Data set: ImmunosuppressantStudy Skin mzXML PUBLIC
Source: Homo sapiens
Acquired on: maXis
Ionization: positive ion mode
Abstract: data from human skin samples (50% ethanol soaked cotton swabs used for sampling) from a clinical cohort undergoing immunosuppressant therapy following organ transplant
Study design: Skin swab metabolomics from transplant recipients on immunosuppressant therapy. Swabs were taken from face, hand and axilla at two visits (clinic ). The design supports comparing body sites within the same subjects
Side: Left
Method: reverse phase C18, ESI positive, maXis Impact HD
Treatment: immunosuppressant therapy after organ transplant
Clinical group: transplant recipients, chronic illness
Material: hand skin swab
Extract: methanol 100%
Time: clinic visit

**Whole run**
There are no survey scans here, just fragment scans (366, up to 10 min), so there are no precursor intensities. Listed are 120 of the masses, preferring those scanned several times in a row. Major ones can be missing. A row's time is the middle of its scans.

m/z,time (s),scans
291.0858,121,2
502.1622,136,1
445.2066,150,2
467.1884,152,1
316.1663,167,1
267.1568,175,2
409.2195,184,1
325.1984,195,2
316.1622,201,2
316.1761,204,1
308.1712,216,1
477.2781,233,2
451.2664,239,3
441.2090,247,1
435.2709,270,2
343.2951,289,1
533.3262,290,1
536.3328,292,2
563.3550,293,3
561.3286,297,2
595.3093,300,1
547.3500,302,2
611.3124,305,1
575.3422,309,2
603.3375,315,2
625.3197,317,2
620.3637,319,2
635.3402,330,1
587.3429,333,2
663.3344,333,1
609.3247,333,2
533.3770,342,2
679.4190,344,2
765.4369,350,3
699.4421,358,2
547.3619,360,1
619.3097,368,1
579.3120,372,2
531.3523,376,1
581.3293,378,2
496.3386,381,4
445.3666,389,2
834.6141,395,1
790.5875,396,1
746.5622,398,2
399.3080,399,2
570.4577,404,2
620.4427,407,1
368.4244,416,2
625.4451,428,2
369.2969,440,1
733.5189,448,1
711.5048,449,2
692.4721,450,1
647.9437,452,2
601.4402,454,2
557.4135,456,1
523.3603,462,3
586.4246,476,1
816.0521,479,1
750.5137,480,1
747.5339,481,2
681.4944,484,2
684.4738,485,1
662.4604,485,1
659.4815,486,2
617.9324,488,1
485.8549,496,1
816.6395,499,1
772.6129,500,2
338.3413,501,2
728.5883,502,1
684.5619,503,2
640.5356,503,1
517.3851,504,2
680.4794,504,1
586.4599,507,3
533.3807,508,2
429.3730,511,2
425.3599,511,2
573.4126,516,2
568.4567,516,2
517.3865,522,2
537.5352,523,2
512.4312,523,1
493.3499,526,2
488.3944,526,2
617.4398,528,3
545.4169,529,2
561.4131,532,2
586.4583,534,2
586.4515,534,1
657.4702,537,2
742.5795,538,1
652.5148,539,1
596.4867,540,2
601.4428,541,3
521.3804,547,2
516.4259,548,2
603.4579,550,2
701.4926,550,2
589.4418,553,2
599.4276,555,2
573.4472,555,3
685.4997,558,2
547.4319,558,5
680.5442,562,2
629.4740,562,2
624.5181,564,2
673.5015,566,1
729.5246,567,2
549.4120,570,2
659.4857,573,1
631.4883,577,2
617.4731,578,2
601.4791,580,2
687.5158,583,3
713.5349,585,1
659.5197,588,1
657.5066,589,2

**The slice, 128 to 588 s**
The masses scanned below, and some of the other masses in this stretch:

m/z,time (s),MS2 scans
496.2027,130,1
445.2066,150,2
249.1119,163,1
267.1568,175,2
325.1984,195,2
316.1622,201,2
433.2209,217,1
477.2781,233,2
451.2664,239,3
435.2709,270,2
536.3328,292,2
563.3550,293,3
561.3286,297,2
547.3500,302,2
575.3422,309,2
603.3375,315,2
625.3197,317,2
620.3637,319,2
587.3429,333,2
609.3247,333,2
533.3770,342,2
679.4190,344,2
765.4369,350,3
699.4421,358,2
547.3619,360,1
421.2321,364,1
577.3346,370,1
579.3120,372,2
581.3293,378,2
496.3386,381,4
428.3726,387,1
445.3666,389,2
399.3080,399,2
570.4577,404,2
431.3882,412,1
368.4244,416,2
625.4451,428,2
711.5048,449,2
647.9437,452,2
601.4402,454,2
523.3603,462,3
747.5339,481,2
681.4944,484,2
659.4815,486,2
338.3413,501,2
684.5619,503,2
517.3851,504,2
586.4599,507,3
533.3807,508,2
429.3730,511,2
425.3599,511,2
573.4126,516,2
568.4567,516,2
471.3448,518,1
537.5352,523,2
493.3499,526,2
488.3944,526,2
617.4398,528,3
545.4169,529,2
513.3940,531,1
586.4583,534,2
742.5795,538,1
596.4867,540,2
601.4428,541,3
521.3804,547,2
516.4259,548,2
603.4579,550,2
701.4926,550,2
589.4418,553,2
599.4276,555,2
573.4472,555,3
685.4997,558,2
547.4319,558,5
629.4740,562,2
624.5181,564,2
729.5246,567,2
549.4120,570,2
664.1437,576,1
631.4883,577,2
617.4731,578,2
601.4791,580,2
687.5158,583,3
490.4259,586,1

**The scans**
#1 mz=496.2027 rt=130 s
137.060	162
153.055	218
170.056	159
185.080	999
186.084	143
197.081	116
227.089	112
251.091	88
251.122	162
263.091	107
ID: Ion C20H34NO13+, likely [M+NH4]+ of C20H30O13; structure open.
Structure candidates for C20H30O13 [M+NH4]+, most likely first: COc1cc(OC2OC(COC3OCC(O)C(O)C3O)C(O)C(O)C2O)cc(OC)c1OC: 0.06; COc1cc(OC2OC(COC3OC(CO)C(O)C3O)C(O)C(O)C2O)cc(OC)c1OC: 0.06; Kelampayoside A, COc1cc(OC2OC(COC3OCC(O)(CO)C3O)C(O)C(O)C2O)cc(OC)c1OC: 0.04; other: 0.84

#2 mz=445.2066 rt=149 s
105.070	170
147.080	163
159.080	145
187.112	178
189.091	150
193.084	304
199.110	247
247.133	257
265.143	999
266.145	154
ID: Precursor loses C6H12O6 to 265.143. [M+H]+ of C21H32O10; a weak lead is dihydrophaseic acid 4-O-glucoside, CC(C=CC1(O)C2(C)COC1(C)CC(OC1OC(CO)C(O)C(O)C1O)C2)=CC(=O)O or something close to it. Likely class: Prenol lipids.

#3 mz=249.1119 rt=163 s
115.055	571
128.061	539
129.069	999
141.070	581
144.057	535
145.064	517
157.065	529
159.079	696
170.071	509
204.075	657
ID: The ion is C14H17O4+.

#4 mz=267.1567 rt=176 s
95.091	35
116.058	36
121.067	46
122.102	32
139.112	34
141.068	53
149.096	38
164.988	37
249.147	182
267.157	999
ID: Precursor loses H2O to 249.147. Best ion formula, uncertain: C13H24NaO4+.

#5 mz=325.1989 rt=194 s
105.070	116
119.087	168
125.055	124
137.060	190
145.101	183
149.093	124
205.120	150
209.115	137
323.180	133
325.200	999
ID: Best ion formula, uncertain: C18H29O5+. The call may need more than this one scan.

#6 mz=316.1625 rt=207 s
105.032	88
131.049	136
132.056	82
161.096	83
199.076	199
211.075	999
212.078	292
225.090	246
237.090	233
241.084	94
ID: Likely metal adduct ion.

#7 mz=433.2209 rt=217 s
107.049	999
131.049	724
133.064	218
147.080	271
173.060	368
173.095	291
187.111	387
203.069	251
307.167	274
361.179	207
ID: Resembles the [M+H]+ spectrum of 2-[1,7-bis(4-hydroxyphenyl)heptan-3-yloxy]-6-(hydroxymethyl)oxane-3,4,5-triol (OCC1OC(OC(CCCCc2ccc(O)cc2)CCc2ccc(O)cc2)C(O)C(O)C1O, m/z 463.2326); the precursor differs by -CH2O. So [M+H]+ of C24H32O7. The link is tentative.

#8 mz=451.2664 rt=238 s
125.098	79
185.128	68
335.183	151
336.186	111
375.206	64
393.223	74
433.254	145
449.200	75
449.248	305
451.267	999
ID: Precursor loses H2O to 433.254.

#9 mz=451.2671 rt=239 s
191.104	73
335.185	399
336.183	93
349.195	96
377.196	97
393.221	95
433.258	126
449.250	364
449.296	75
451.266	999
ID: Precursor loses H2O to 433.258. Best ion formula, uncertain: C23H40NaO7+.

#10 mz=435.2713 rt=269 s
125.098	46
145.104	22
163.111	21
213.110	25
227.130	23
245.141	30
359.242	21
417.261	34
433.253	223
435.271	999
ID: Precursor loses H2O to 417.261. Best ion formula, uncertain: C23H40NaO6+.

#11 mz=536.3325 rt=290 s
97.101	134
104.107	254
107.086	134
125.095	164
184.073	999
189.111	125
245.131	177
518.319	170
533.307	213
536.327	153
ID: The ion is C26H51NO8P+.

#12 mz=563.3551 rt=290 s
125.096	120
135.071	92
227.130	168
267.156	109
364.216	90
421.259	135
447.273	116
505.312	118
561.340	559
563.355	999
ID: Best ion formula, uncertain: C30H52NaO8+.

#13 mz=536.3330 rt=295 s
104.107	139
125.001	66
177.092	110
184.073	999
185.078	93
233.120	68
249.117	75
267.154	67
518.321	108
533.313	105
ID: Precursor loses H2O to 518.321. A weak lead: LPC 18:2;O, C26H50NO8P, [M+H]+.

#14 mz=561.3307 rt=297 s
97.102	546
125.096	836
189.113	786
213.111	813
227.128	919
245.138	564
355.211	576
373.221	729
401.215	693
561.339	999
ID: No annotation.

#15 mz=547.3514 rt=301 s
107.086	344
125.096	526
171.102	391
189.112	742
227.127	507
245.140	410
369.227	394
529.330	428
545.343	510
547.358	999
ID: Low-mass fragments fit 107.086 C8H11+.

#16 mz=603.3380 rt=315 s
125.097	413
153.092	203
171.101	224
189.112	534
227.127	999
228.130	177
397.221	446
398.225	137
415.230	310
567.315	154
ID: Precursor loses 2 H2O to 567.315. Best ion formula, uncertain: C30H51O12+.

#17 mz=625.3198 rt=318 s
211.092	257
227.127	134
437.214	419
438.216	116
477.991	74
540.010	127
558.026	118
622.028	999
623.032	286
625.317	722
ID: The ion is C30H50NaO12+. Much of the strong signal is not assigned to this ion.

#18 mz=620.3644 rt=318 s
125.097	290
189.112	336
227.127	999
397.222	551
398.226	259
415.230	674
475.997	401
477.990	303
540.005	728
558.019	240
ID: Best ion formula, uncertain: C30H54NO12+.

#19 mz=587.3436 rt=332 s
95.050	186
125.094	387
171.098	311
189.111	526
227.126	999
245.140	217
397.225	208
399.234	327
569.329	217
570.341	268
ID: Best ion formula, uncertain: C30H51O11+. A better scan would help confirm this.

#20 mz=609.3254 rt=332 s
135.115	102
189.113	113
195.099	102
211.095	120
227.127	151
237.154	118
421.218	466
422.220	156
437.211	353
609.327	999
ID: Best ion formula, uncertain: C30H50NaO11+. Another ion of the same compound would help confirm this.

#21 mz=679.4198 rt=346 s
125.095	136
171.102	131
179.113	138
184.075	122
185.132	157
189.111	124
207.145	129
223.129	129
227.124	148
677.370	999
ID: Low-mass fragments fit 171.102 C9H15O3+.

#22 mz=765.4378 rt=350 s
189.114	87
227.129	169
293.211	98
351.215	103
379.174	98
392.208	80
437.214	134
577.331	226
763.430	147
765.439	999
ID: Unknown.

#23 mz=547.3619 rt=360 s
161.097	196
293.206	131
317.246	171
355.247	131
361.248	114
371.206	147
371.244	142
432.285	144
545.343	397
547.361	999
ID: Unknown.

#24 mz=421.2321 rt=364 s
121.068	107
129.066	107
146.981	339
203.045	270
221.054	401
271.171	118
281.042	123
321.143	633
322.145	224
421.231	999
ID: [M+Na]+ of C18H39O7P; best candidate, uncertain: Tri(butoxyethyl)phosphate, CCCCOCCOP(=O)(OCCOCCCC)OCCOCCCC. Likely class: Organic phosphoric acids and derivatives.
Structure candidates for C18H39O7P [M+Na]+, most likely first: Tri(butoxyethyl)phosphate, CCCCOCCOP(=O)(OCCOCCCC)OCCOCCCC: 0.65; other: 0.35

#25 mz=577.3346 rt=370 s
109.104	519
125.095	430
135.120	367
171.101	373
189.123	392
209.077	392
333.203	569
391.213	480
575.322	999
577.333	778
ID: Unassigned.

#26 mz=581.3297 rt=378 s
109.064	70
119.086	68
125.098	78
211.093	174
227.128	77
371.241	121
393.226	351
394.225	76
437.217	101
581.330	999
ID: Best ion formula, uncertain: C29H50NaO10+.

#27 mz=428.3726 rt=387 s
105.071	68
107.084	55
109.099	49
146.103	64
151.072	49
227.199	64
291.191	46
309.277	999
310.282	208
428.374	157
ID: The ion is C25H50NO4+.

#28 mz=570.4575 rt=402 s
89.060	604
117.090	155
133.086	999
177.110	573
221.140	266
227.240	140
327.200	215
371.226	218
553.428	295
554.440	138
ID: The ion is C29H64NO9+.

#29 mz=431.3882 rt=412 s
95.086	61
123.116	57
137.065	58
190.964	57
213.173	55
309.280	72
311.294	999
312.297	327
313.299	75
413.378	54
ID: The ion is C29H51O2+.

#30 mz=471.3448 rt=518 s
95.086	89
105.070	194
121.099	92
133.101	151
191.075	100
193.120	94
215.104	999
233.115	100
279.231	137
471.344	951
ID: Best ion formula, uncertain: C28H48NaO4+.

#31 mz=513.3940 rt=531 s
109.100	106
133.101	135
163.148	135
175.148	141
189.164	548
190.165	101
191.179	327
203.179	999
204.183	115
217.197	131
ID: The ion is C33H53O4+.

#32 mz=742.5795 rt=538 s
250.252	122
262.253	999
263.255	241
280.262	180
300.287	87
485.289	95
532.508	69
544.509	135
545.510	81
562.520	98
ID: Ion C42H80NO9+, likely [M+H]+ of C42H79NO9; structure open.

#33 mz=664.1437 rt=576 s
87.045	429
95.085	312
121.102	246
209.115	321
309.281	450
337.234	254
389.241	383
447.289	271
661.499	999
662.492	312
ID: Low-mass fragments fit 121.102 C9H13+, 95.085 C7H11+, 87.045 C4H7O2+.

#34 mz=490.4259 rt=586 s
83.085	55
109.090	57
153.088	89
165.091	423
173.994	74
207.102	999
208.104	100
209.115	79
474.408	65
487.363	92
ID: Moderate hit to alpha-TOCHOPHERYL ACETATE, CC(=O)Oc1c(C)c(C)c2c(c1C)CCC(C)(CCCC(C)CCCC(C)CCCC(C)C)O2; C31H52O3 as [M+NH4]+. The formula is firmer than the structure. Chain, branch and double-bond positions are not determined.

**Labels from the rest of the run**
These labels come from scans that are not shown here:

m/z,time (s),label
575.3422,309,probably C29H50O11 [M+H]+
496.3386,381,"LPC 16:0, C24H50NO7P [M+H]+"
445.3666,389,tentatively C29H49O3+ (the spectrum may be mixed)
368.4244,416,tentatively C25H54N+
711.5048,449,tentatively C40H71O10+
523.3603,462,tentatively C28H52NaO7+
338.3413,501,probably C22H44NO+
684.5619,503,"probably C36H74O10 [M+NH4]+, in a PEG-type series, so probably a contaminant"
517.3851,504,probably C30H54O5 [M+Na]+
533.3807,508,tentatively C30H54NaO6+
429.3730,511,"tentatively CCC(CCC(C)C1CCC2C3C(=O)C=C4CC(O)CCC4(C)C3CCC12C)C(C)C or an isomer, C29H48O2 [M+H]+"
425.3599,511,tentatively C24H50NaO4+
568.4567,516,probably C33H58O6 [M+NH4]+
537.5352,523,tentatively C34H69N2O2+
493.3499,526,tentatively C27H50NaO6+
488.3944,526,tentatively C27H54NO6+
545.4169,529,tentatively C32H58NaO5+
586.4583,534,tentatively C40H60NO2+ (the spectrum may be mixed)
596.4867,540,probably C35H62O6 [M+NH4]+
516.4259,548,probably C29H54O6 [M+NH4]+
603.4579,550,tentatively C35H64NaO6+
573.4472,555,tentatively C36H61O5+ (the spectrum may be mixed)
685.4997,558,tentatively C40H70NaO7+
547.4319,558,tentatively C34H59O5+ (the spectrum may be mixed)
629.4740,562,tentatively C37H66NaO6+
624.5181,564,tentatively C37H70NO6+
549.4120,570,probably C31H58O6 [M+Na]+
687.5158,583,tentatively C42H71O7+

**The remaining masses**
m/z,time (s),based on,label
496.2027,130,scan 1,probably C20H30O13 [M+NH4]+
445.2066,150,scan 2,"tentatively dihydrophaseic acid 4-O-glucoside or an isomer, C21H32O10 [M+H]+"
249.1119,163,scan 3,C14H17O4+
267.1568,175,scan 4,tentatively C13H24NaO4+
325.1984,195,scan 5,tentatively C18H29O5+
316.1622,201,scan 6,probably a metal adduct ion
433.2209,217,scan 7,probably C24H32O7 [M+H]+
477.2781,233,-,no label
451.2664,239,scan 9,tentatively C23H40NaO7+
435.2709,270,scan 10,tentatively C23H40NaO6+
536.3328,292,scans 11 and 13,"tentatively LPC 18:2;O, C26H50NO8P [M+H]+"
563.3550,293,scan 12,tentatively C30H52NaO8+
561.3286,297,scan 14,no label
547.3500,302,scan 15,no label
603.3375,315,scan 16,tentatively C30H51O12+
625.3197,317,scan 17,probably C30H50NaO12+ (the spectrum may be mixed)
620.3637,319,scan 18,tentatively C30H54NO12+
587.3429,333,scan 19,tentatively C30H51O11+
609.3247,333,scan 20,tentatively C30H50NaO11+
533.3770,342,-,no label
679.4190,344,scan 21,no label
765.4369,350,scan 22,no label
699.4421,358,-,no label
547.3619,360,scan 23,no label
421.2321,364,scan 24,"tentatively Tri(butoxyethyl)phosphate, C18H39O7P [M+Na]+, usually a lab contaminant"
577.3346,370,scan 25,no label
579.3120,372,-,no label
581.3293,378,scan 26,tentatively C29H50NaO10+
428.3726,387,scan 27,C25H50NO4+
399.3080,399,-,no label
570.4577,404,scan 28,C29H64NO9+
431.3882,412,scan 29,C29H51O2+
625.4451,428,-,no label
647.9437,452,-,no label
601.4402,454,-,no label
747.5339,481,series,"likely an ethoxylated polymer, in a series 44.026 Da apart in neutral mass"
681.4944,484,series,"likely an ethoxylated polymer, in a series 44.026 Da apart in neutral mass"
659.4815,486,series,"likely an ethoxylated polymer, in a series 44.026 Da apart in neutral mass"
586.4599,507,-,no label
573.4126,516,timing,probably [M+Na]+ of the molecule that gives 568.4567 (C33H58O6)
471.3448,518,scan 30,tentatively C28H48NaO4+
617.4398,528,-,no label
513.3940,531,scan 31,C33H53O4+
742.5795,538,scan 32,probably C42H79NO9 [M+H]+
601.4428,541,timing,probably [M+Na]+ of the molecule that gives 596.4867 (C35H62O6)
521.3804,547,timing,probably [M+Na]+ of the molecule that gives 516.4259 (C29H54O6)
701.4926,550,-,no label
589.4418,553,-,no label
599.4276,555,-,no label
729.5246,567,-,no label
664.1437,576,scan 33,no label
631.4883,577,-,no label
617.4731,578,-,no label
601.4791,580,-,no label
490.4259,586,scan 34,"tentatively alpha-TOCHOPHERYL ACETATE or an isomer, C31H52O3 [M+NH4]+"

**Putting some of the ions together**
- At 516 s, 2 masses probably come from one molecule, C33H58O6: 568.4567 [M+NH4]+ and 573.4126 [M+Na]+.
- At 540 s, 2 masses probably come from one molecule, C35H62O6: 596.4867 [M+NH4]+ and 601.4428 [M+Na]+.
- At 548 s, 2 masses probably come from one molecule, C29H54O6: 516.4259 [M+NH4]+ and 521.3804 [M+Na]+.